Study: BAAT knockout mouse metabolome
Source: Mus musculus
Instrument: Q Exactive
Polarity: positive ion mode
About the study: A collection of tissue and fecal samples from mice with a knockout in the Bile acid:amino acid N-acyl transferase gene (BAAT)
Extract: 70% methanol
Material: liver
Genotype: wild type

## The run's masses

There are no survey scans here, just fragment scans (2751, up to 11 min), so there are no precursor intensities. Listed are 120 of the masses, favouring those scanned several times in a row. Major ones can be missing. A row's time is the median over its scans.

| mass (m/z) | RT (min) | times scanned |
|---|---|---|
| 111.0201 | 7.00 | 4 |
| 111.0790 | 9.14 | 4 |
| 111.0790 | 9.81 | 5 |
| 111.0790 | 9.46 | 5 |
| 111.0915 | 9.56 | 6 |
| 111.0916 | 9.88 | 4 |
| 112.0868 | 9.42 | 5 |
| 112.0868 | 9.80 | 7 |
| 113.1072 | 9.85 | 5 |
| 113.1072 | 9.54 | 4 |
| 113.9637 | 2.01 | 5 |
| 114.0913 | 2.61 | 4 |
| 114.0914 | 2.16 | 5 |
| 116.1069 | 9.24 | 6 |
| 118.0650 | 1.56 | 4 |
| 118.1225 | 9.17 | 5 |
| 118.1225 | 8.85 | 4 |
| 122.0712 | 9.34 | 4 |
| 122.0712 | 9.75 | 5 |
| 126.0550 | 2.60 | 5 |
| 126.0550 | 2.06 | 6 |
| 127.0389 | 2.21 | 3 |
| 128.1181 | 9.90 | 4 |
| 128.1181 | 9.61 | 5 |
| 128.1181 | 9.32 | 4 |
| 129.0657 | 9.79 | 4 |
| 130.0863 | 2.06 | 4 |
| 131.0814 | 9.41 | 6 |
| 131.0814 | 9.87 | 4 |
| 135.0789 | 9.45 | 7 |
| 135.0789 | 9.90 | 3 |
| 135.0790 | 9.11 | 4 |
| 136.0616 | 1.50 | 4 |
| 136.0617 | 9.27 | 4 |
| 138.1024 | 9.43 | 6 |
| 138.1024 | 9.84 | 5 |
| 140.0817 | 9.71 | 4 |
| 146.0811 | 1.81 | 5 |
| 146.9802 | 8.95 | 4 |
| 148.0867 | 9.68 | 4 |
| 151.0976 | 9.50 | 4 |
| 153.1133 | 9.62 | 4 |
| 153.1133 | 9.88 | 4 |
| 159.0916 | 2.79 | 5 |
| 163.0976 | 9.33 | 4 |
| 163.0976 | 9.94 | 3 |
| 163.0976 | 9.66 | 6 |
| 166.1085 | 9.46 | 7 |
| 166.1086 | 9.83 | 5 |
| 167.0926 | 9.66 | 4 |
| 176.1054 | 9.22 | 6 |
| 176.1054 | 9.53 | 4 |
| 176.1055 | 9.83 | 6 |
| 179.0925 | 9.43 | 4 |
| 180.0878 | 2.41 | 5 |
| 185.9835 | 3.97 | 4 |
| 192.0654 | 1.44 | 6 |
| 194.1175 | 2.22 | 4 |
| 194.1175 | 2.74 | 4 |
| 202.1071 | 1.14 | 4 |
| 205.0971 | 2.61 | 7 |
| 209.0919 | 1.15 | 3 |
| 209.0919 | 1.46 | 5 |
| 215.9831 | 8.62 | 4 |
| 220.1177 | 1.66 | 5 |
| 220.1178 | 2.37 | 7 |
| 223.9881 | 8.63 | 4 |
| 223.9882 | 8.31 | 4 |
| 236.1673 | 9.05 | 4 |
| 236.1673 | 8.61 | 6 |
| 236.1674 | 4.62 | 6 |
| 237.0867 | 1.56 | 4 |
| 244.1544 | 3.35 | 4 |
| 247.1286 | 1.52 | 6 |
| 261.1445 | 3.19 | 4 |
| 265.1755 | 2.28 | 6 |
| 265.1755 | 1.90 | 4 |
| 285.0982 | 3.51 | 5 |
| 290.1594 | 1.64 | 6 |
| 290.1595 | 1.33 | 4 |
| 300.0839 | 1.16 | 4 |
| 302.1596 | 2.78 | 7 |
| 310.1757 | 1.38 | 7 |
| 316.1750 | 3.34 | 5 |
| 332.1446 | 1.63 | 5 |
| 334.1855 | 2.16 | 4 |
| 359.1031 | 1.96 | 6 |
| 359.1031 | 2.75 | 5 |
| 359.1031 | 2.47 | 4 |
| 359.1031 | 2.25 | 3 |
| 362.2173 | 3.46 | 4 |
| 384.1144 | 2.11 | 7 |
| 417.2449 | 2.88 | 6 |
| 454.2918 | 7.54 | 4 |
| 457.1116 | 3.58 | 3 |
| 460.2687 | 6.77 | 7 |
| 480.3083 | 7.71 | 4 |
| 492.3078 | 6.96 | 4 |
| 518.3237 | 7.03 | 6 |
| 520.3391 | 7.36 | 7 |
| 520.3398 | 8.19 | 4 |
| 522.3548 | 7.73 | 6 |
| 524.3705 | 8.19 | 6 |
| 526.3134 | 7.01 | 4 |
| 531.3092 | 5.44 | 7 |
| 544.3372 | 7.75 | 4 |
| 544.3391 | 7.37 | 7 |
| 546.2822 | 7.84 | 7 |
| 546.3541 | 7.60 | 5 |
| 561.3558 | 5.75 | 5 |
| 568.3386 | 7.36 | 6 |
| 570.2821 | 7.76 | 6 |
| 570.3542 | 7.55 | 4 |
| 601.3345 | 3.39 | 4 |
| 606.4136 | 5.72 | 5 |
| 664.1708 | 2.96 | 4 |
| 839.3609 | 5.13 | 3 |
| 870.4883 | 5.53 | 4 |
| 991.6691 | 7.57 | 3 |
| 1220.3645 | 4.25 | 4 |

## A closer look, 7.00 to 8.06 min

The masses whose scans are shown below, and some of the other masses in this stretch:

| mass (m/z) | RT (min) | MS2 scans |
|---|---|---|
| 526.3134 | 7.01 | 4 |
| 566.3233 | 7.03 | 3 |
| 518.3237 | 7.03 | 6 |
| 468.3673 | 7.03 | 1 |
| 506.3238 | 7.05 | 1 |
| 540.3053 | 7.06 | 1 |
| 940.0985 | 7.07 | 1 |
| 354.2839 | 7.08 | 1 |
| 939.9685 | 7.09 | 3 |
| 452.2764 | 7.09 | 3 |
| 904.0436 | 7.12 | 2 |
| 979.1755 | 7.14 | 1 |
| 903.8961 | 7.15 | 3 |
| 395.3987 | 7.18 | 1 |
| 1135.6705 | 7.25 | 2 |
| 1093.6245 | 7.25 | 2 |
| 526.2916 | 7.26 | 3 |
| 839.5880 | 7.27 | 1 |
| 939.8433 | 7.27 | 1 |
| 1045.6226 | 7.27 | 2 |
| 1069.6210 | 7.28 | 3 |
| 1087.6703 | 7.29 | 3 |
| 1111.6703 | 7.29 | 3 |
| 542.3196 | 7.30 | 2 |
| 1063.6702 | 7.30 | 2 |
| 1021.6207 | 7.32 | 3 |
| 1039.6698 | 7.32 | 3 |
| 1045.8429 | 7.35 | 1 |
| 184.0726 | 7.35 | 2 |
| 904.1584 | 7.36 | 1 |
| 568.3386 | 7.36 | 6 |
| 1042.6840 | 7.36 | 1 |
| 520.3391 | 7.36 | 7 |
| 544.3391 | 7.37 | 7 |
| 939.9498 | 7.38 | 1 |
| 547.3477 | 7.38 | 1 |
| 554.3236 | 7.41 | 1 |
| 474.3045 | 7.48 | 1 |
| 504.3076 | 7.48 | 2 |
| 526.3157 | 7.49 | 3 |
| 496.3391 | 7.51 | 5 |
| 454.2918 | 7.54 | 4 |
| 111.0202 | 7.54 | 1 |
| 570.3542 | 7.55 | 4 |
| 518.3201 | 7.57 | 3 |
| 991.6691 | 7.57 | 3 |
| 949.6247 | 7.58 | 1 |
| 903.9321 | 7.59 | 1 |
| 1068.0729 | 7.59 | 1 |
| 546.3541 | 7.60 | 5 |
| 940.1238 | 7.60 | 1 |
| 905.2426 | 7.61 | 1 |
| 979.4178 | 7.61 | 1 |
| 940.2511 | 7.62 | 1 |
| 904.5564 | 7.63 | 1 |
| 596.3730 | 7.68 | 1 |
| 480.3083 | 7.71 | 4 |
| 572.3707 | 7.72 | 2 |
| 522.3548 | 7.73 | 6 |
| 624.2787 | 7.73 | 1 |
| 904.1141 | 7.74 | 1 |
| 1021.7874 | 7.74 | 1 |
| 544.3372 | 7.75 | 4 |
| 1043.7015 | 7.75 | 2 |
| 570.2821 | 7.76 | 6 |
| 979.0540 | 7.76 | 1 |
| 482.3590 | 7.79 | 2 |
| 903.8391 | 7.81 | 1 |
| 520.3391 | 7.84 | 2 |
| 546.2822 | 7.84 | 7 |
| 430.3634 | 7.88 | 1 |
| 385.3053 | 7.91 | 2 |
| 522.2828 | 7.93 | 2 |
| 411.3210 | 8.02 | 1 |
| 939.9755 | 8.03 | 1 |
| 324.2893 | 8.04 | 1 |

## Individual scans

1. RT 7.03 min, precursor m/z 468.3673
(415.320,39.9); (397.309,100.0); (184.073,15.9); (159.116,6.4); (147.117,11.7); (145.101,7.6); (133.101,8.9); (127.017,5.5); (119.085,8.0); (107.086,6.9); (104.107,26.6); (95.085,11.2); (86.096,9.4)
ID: Composition C27H50NO5+; not identified further. Estimated probability 0.99. Class: Steroids and steroid derivatives.
Peaks:
95.085 C7H11+
107.086 C8H11+
119.085 C9H11+
133.101 C10H13+
145.101 C11H13+
147.117 C11H15+
159.116 C12H15+
397.309 C27H41O2+
415.320 C27H43O3+ loss of 2 H2O + NH3

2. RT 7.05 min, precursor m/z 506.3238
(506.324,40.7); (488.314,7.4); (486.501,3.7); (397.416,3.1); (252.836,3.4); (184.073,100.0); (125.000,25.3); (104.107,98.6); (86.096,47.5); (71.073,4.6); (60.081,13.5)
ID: lysophosphatidylcholine; LPC 17:2; C25H48NO7P; [M+H]+. The chain is known only by its carbons and double bonds.
Peaks:
60.081 C3H10N+
86.096 C5H12N+
104.107 C5H14NO+
125.000 C2H6O4P+
184.073 C5H15NO4P+
488.314 C25H47NO6P+ loss of H2O
506.324 C25H49NO7P+ precursor

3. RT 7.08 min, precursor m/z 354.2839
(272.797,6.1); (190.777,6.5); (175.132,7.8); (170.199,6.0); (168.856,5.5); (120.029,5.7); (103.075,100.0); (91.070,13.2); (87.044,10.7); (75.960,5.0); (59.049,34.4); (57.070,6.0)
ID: Likely formula C17H36O6 ([M+NH4]+, ion C17H40NO6+). Estimated probability 0.91. Class: Organooxygen compounds.
Ranked candidates for C17H36O6 [M+NH4]+:
CCCCOCCOCCOCOCCOCCOCCCC (42%)
other (58%)
Peaks:
57.070 C4H9+
59.049 C3H7O+
87.044 C4H7O2+
103.075 C5H11O2+
175.132 C9H19O3+

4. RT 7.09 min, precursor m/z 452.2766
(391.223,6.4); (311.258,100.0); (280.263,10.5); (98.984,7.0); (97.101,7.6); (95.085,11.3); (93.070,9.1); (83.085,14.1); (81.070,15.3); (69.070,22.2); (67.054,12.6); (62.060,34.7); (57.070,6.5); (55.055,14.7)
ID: lysophosphatidylethanolamine; LPE 16:1; C21H42NO7P; [M+H]+. The chain is known only by its carbons and double bonds.
Peaks:
55.055 C4H7+
57.070 C4H9+
62.060 C2H8NO+
67.054 C5H7+
69.070 C5H9+
81.070 C6H9+
83.085 C6H11+
93.070 C7H9+
95.085 C7H11+
97.101 C7H13+
98.984 H4O4P+
280.263 C18H34NO+
311.258 C19H35O3+
391.223 C19H36O6P+ loss of C2H7NO

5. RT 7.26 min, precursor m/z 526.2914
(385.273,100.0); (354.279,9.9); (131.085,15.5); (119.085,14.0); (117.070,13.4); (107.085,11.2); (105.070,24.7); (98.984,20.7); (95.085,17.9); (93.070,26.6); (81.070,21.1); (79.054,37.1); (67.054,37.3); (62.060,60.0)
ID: Level 3: LPE 22:6 | C27H44NO7P | [M+H]+.
Peaks:
62.060 C2H8NO+
67.054 C5H7+
79.054 C6H7+
81.070 C6H9+
93.070 C7H9+
95.085 C7H11+
98.984 H4O4P+
105.070 C8H9+
107.085 C8H11+
117.070 C9H9+
119.085 C9H11+
131.085 C10H11+
354.279 C24H36NO+
385.273 C25H37O3+

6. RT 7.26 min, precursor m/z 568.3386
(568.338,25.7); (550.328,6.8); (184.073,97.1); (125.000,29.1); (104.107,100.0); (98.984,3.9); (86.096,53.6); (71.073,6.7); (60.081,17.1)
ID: LPC 22:6, C30H50NO7P, [M+H]+; lysophosphatidylcholine by its class-specific fragments.
Peaks:
60.081 C3H10N+
86.096 C5H12N+
104.107 C5H14NO+
125.000 C2H6O4P+
184.073 C5H15NO4P+
550.328 C30H49NO6P+ loss of H2O
568.338 C30H51NO7P+ precursor

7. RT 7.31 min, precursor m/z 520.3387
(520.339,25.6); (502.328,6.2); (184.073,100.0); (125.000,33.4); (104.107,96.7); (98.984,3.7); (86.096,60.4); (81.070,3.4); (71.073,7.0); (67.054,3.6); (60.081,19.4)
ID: Level 3: LPC 18:2 | C26H50NO7P | [M+H]+. The chain is known only by its carbons and double bonds.
Peaks:
60.081 C3H10N+
86.096 C5H12N+
104.107 C5H14NO+
125.000 C2H6O4P+
184.073 C5H15NO4P+
502.328 C26H49NO6P+ loss of H2O
520.339 C26H51NO7P+ precursor

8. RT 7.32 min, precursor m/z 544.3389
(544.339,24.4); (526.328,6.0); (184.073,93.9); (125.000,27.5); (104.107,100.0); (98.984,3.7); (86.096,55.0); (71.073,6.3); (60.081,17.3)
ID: [M+H]+ of LPC 20:4, C28H50NO7P (rule-based lipid annotation).
Peaks:
60.081 C3H10N+
86.096 C5H12N+
104.107 C5H14NO+
125.000 C2H6O4P+
184.073 C5H15NO4P+
526.328 C28H49NO6P+ loss of H2O
544.339 C28H51NO7P+ precursor

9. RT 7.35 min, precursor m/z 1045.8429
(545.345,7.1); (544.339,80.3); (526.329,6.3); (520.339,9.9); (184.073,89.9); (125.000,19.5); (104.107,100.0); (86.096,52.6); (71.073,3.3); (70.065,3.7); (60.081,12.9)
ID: Low-mass fragments fit 104.107 C5H14NO+, 86.096 C5H12N+, 60.081 C3H10N+. Often a marker: 104.107 (choline); isomers are possible. No formula scored well. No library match.

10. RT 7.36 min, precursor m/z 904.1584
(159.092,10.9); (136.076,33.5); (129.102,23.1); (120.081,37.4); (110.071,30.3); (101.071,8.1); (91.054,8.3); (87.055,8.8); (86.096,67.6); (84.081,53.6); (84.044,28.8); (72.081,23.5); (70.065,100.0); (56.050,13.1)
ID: Low-mass fragments fit 159.092 C10H11N2+, 136.076 C8H10NO+, 110.071 C5H8N3+, 101.071 C4H9N2O+, 91.054 C7H7+, 87.055 C3H7N2O+, 86.096 C5H12N+, 84.081 C5H10N+, 84.044 C4H6NO+, 72.081 C4H10N+, 70.065 C4H8N+, 56.050 C3H6N+. Often a marker: 136.076 (tyrosine immonium), 110.071 (histidine immonium), 86.096 (leucine or isoleucine immonium); isomers are possible. No formula scored well. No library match.

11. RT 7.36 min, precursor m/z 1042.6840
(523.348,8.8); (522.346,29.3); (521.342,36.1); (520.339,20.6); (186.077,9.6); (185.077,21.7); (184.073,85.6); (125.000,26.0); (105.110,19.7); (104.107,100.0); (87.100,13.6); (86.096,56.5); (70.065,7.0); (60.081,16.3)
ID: Low-mass fragments fit 104.107 C5H14NO+, 86.096 C5H12N+, 70.065 C4H8N+, 60.081 C3H10N+. Often a marker: 104.107 (choline); isomers are possible. No formula scored well. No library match.

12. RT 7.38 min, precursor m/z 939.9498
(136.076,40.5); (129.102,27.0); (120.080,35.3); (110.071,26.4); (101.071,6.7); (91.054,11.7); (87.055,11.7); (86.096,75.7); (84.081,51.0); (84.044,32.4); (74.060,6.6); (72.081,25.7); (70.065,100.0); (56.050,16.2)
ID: Low-mass fragments fit 136.076 C8H10NO+, 110.071 C5H8N3+, 101.071 C4H9N2O+, 91.054 C7H7+, 87.055 C3H7N2O+, 86.096 C5H12N+, 84.081 C5H10N+, 84.044 C4H6NO+, 74.060 C3H8NO+, 72.081 C4H10N+, 70.065 C4H8N+, 56.050 C3H6N+. Often a marker: 136.076 (tyrosine immonium), 110.071 (histidine immonium), 86.096 (leucine or isoleucine immonium); isomers are possible. No formula scored well. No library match.

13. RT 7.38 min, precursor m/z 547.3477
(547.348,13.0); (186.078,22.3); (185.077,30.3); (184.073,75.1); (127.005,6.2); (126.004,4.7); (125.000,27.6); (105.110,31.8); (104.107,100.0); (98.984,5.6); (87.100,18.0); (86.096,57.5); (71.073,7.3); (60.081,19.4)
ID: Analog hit: LPC 20:3 | [M+H]+ | delta +0.9952 | +N -CH. So [M+H]+ of C27H51N2O7P. Treat the relationship as a lead only.
Peaks:
60.081 C3H10N+
86.096 C5H12N+
98.984 H4O4P+
104.107 C5H14NO+
125.000 C2H6O4P+
184.073 C5H15NO4P+
547.348 C27H52N2O7P+ precursor

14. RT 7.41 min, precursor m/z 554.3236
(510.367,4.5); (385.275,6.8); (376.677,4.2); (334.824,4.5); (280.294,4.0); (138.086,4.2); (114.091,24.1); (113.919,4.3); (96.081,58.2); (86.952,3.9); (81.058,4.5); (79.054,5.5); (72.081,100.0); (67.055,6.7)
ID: Likely formula C29H48NO7P ([M+H]+, ion C29H49NO7P+). A better scan would help confirm this. Estimated probability 0.70.
Ranked candidates for C29H48NO7P [M+H]+:
CCC=CCC=CCC=CCC=CCC=CCC=CCCC(=O)OCC(O)COP(=O)(O)OCCN(C)C (in silico) (8%)
CCC=CCC=CCC=CCC=CCC=CCC=CCCC(=O)OC(CO)COP(=O)(O)OCCN(C)C (in silico) (5%)
other (87%)
Peaks:
67.055 C5H7+
72.081 C4H10N+
79.054 C6H7+
96.081 C6H10N+
114.091 C6H12NO+

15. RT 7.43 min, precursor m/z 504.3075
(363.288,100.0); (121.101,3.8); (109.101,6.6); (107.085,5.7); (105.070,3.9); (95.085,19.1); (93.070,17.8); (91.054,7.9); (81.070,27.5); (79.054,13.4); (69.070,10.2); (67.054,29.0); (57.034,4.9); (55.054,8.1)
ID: [M+H]+ of LPE 20:3, C25H46NO7P (rule-based lipid annotation). Double-bond position and branching are not determined.
Peaks:
55.054 C4H7+
57.034 C3H5O+
67.054 C5H7+
69.070 C5H9+
79.054 C6H7+
81.070 C6H9+
91.054 C7H7+
93.070 C7H9+
95.085 C7H11+
107.085 C8H11+
109.101 C8H13+
363.288 C23H39O3+

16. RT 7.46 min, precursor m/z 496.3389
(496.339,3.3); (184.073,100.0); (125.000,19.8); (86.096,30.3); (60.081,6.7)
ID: Lipid: LPC 16:0 (C24H50NO7P, [M+H]+). Branching and the place of the chain on the backbone are not determined.
Peaks:
60.081 C3H10N+
86.096 C5H12N+
125.000 C2H6O4P+
184.073 C5H15NO4P+
496.339 C24H51NO7P+ precursor

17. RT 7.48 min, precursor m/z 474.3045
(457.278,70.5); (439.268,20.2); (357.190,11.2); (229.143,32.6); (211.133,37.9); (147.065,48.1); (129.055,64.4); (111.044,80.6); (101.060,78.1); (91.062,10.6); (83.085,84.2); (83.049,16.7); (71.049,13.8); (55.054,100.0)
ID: Likely formula C24H40O8 ([M+NH4]+, ion C24H44NO8+). Estimated probability 0.98.
Ranked candidates for C24H40O8 [M+NH4]+:
O=C1CCCCC(=O)OCCCCCCOC(=O)CCCCC(=O)OCCCCCCO1 (in silico) (20%)
other (80%)
Peaks:
55.054 C4H7+
71.049 C4H7O+
83.049 C5H7O+
83.085 C6H11+
101.060 C5H9O2+
111.044 C6H7O2+
129.055 C6H9O3+
147.065 C6H11O4+
211.133 C12H19O3+
229.143 C12H21O4+
357.190 C18H29O7+
439.268 C24H39O7+ loss of H2O + NH3
457.278 C24H41O8+ loss of NH3

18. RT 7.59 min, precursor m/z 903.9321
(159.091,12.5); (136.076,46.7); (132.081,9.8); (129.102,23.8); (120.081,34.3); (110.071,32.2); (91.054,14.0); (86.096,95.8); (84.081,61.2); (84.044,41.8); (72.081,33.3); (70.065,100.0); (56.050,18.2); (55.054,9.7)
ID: Low-mass fragments fit 159.091 C10H11N2+, 136.076 C8H10NO+, 132.081 C9H10N+, 110.071 C5H8N3+, 91.054 C7H7+, 86.096 C5H12N+, 84.081 C5H10N+, 84.044 C4H6NO+, 72.081 C4H10N+, 70.065 C4H8N+, 56.050 C3H6N+, 55.054 C4H7+. Often a marker: 136.076 (tyrosine immonium), 110.071 (histidine immonium), 86.096 (leucine or isoleucine immonium); isomers are possible. No formula scored well. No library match.

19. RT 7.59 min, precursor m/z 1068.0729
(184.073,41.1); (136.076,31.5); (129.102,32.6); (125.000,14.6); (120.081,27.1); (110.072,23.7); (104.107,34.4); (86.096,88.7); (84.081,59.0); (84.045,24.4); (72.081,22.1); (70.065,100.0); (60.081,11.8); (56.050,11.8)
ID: Low-mass fragments fit 110.072 C5H8N3+, 104.107 C5H14NO+, 86.096 C5H12N+, 84.081 C5H10N+, 84.045 C4H6NO+, 72.081 C4H10N+, 70.065 C4H8N+, 60.081 C3H10N+, 56.050 C3H6N+. Often a marker: 110.072 (histidine immonium), 104.107 (choline), 84.081 (lysine or pipecolate immonium); isomers are possible. No formula scored well. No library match.

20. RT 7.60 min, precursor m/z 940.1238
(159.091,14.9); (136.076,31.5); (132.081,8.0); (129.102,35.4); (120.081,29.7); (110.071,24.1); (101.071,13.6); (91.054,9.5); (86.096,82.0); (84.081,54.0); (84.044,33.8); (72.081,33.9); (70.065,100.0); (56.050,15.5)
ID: Low-mass fragments fit 159.091 C10H11N2+, 136.076 C8H10NO+, 132.081 C9H10N+, 110.071 C5H8N3+, 101.071 C4H9N2O+, 91.054 C7H7+, 86.096 C5H12N+, 84.081 C5H10N+, 84.044 C4H6NO+, 72.081 C4H10N+, 70.065 C4H8N+, 56.050 C3H6N+. Often a marker: 136.076 (tyrosine immonium), 110.071 (histidine immonium), 86.096 (leucine or isoleucine immonium); isomers are possible. No formula scored well. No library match.

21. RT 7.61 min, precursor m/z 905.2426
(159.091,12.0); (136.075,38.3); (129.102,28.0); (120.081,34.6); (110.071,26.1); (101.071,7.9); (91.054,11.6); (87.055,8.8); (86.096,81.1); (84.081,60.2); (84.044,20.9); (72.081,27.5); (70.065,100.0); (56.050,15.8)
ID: Low-mass fragments fit 159.091 C10H11N2+, 136.075 C8H10NO+, 110.071 C5H8N3+, 101.071 C4H9N2O+, 91.054 C7H7+, 87.055 C3H7N2O+, 86.096 C5H12N+, 84.081 C5H10N+, 84.044 C4H6NO+, 72.081 C4H10N+, 70.065 C4H8N+, 56.050 C3H6N+. Often a marker: 136.075 (tyrosine immonium), 110.071 (histidine immonium), 84.081 (lysine or pipecolate immonium); isomers are possible. No formula scored well. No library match.

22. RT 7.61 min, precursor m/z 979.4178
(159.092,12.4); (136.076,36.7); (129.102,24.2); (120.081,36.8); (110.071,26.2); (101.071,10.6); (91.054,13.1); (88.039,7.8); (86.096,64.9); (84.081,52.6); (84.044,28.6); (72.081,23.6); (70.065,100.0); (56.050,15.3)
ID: Low-mass fragments fit 159.092 C10H11N2+, 136.076 C8H10NO+, 110.071 C5H8N3+, 101.071 C4H9N2O+, 91.054 C7H7+, 88.039 C3H6NO2+, 86.096 C5H12N+, 84.081 C5H10N+, 84.044 C4H6NO+, 72.081 C4H10N+, 70.065 C4H8N+, 56.050 C3H6N+. Often a marker: 136.076 (tyrosine immonium), 110.071 (histidine immonium), 84.081 (lysine or pipecolate immonium); isomers are possible. No formula scored well. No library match.

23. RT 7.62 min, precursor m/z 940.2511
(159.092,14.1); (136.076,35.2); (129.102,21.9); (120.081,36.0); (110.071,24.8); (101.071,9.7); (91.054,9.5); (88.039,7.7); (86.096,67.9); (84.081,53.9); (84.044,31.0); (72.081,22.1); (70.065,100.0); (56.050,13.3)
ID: Low-mass fragments fit 159.092 C10H11N2+, 136.076 C8H10NO+, 110.071 C5H8N3+, 101.071 C4H9N2O+, 91.054 C7H7+, 88.039 C3H6NO2+, 86.096 C5H12N+, 84.081 C5H10N+, 84.044 C4H6NO+, 72.081 C4H10N+, 70.065 C4H8N+, 56.050 C3H6N+. Often a marker: 136.076 (tyrosine immonium), 110.071 (histidine immonium), 86.096 (leucine or isoleucine immonium); isomers are possible. No formula scored well. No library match.

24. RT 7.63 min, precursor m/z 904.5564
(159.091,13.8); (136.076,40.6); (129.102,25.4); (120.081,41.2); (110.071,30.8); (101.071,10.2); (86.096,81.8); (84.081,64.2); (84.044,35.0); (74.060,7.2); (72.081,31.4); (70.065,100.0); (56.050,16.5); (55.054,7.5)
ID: Low-mass fragments fit 159.091 C10H11N2+, 136.076 C8H10NO+, 110.071 C5H8N3+, 101.071 C4H9N2O+, 86.096 C5H12N+, 84.081 C5H10N+, 84.044 C4H6NO+, 74.060 C3H8NO+, 72.081 C4H10N+, 70.065 C4H8N+, 56.050 C3H6N+, 55.054 C4H7+. Often a marker: 136.076 (tyrosine immonium), 110.071 (histidine immonium), 86.096 (leucine or isoleucine immonium); isomers are possible. No formula scored well. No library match.

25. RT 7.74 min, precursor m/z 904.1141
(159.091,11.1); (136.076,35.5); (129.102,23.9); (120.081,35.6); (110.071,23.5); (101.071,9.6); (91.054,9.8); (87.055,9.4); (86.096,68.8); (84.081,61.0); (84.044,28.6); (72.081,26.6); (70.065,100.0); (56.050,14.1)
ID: Low-mass fragments fit 159.091 C10H11N2+, 136.076 C8H10NO+, 110.071 C5H8N3+, 101.071 C4H9N2O+, 91.054 C7H7+, 87.055 C3H7N2O+, 86.096 C5H12N+, 84.081 C5H10N+, 84.044 C4H6NO+, 72.081 C4H10N+, 70.065 C4H8N+, 56.050 C3H6N+. Often a marker: 136.076 (tyrosine immonium), 110.071 (histidine immonium), 86.096 (leucine or isoleucine immonium); isomers are possible. No formula scored well. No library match.

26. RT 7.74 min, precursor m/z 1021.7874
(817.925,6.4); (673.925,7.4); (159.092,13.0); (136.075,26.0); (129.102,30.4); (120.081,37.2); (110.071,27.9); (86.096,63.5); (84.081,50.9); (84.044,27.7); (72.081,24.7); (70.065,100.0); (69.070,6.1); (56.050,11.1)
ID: Low-mass fragments fit 159.092 C10H11N2+, 136.075 C8H10NO+, 110.071 C5H8N3+, 86.096 C5H12N+, 84.081 C5H10N+, 84.044 C4H6NO+, 72.081 C4H10N+, 70.065 C4H8N+, 69.070 C5H9+, 56.050 C3H6N+. Often a marker: 136.075 (tyrosine immonium), 110.071 (histidine immonium), 86.096 (leucine or isoleucine immonium); isomers are possible. No formula scored well. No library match.

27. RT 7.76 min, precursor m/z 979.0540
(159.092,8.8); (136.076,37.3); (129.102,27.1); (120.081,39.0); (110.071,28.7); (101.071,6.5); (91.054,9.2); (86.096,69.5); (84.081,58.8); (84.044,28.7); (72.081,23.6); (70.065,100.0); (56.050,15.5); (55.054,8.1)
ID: Low-mass fragments fit 159.092 C10H11N2+, 136.076 C8H10NO+, 110.071 C5H8N3+, 101.071 C4H9N2O+, 91.054 C7H7+, 86.096 C5H12N+, 84.081 C5H10N+, 84.044 C4H6NO+, 72.081 C4H10N+, 70.065 C4H8N+, 56.050 C3H6N+, 55.054 C4H7+. Often a marker: 136.076 (tyrosine immonium), 110.071 (histidine immonium), 86.096 (leucine or isoleucine immonium); isomers are possible. No formula scored well. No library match.

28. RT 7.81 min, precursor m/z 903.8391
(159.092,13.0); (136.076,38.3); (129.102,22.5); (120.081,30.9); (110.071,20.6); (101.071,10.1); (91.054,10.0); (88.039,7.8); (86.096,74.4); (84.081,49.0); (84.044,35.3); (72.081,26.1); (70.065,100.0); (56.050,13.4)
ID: Low-mass fragments fit 159.092 C10H11N2+, 136.076 C8H10NO+, 110.071 C5H8N3+, 101.071 C4H9N2O+, 91.054 C7H7+, 88.039 C3H6NO2+, 86.096 C5H12N+, 84.081 C5H10N+, 84.044 C4H6NO+, 72.081 C4H10N+, 70.065 C4H8N+, 56.050 C3H6N+. Often a marker: 136.076 (tyrosine immonium), 110.071 (histidine immonium), 86.096 (leucine or isoleucine immonium); isomers are possible. No formula scored well. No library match.

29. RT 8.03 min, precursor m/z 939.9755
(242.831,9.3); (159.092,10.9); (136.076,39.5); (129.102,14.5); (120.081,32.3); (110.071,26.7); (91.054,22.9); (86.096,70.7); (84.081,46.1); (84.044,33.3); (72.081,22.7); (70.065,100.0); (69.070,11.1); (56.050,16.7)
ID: Low-mass fragments fit 159.092 C10H11N2+, 136.076 C8H10NO+, 110.071 C5H8N3+, 91.054 C7H7+, 86.096 C5H12N+, 84.081 C5H10N+, 84.044 C4H6NO+, 72.081 C4H10N+, 70.065 C4H8N+, 69.070 C5H9+, 56.050 C3H6N+. Often a marker: 136.076 (tyrosine immonium), 110.071 (histidine immonium), 91.054 (benzyl or tropylium); isomers are possible. No formula scored well. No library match.

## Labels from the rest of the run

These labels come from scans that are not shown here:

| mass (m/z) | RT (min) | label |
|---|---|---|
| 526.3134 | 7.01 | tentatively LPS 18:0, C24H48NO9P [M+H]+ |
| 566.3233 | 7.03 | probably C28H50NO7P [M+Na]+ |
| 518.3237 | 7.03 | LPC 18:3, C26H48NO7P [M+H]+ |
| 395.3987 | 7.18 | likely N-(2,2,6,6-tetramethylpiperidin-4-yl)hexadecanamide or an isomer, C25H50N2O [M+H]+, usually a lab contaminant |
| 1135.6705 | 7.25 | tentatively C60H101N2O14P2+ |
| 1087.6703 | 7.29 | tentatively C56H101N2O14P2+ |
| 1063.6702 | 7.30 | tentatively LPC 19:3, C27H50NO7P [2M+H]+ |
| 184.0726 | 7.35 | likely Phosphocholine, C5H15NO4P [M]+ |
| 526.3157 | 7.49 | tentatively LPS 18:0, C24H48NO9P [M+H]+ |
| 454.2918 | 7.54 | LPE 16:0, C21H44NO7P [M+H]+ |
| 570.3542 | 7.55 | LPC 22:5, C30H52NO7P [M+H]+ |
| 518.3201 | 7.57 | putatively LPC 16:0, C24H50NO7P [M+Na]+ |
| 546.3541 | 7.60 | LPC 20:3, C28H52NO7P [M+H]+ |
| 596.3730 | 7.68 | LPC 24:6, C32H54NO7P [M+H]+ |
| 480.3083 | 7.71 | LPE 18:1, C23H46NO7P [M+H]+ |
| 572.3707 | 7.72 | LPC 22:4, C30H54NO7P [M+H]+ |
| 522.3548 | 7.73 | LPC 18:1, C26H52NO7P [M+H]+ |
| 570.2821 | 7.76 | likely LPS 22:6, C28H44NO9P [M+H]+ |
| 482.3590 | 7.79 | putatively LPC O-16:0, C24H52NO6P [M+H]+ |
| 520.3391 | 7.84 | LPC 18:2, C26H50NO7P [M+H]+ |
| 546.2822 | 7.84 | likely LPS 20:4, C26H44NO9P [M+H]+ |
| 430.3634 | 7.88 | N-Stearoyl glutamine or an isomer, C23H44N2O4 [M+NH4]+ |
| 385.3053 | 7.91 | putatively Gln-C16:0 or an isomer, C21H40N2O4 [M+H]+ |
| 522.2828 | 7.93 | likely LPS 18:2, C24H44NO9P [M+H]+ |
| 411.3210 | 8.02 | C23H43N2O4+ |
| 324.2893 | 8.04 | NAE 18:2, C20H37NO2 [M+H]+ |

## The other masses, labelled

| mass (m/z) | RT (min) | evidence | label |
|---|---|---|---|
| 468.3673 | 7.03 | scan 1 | C27H50NO5+ |
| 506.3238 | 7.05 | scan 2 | LPC 17:2, C25H48NO7P [M+H]+ |
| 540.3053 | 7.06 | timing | probably [M+Na]+ of the molecule that gives 518.3237 (LPC 18:3) |
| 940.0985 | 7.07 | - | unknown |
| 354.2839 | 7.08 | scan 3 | probably C17H36O6 [M+NH4]+ |
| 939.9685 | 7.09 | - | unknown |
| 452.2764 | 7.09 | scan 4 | LPE 16:1, C21H42NO7P [M+H]+ |
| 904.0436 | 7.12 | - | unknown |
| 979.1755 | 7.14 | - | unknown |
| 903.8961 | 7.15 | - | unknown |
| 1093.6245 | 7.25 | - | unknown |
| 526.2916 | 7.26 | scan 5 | LPE 22:6, C27H44NO7P [M+H]+ |
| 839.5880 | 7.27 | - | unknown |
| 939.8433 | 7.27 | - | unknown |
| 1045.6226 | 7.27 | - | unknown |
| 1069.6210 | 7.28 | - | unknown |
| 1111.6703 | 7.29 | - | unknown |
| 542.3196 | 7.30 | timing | probably [M+Na]+ of the molecule that gives 520.3391 (LPC 18:2) |
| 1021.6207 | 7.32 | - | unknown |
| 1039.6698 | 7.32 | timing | probably [2M+H]+ of the molecule that gives 520.3391 (LPC 18:2) |
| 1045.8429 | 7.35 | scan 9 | unknown |
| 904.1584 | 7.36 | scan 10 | unknown |
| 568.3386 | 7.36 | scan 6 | LPC 22:6, C30H50NO7P [M+H]+ |
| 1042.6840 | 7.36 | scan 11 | unknown |
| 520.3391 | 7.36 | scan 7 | LPC 18:2, C26H50NO7P [M+H]+ |
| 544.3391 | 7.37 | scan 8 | LPC 20:4, C28H50NO7P [M+H]+ |
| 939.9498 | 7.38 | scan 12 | unknown |
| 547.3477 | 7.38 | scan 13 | probably C27H51N2O7P [M+H]+ |
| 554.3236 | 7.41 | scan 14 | probably C29H48NO7P [M+H]+ |
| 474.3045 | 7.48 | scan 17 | probably C24H40O8 [M+NH4]+ |
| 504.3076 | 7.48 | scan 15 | LPE 20:3, C25H46NO7P [M+H]+ |
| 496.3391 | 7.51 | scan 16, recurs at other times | LPC 16:0, C24H50NO7P [M+H]+ (perhaps background, or a peak's tail) |
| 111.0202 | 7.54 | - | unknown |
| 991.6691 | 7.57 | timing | probably [2M+H]+ of the molecule that gives 518.3201 (putatively LPC 16:0) |
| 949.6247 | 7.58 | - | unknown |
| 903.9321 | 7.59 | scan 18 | unknown |
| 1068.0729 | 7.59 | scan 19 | unknown |
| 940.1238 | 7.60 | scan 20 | unknown |
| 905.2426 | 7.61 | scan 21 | unknown |
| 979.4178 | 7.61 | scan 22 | unknown |
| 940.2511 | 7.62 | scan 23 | unknown |
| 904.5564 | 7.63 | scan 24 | unknown |
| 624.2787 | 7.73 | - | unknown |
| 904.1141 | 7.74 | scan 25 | unknown |
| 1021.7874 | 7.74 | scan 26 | unknown |
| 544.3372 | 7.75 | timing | probably [M+Na]+ of the molecule that gives 522.3548 (LPC 18:1) |
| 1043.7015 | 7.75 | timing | probably [2M+H]+ of the molecule that gives 522.3548 (LPC 18:1) |
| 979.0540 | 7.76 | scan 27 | unknown |
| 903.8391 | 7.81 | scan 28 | unknown |
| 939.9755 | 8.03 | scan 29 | unknown |

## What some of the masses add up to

- At 7.03 min, 2 masses probably come from one molecule, LPC 18:3 (C26H48NO7P): 518.3237 [M+H]+ and 540.3053 [M+Na]+.
- At 7.36 min, 3 masses probably come from one molecule, LPC 18:2 (C26H50NO7P): 520.3391 [M+H]+, 542.3196 [M+Na]+ and 1039.6698 [2M+H]+.
- At 7.57 min, 2 masses probably come from one molecule, putatively LPC 16:0 (C24H50NO7P): 518.3201 [M+Na]+ and 991.6691 [2M+H]+.
- At 7.73 min, 3 masses probably come from one molecule, LPC 18:1 (C26H52NO7P): 522.3548 [M+H]+, 544.3372 [M+Na]+ and 1043.7015 [2M+H]+.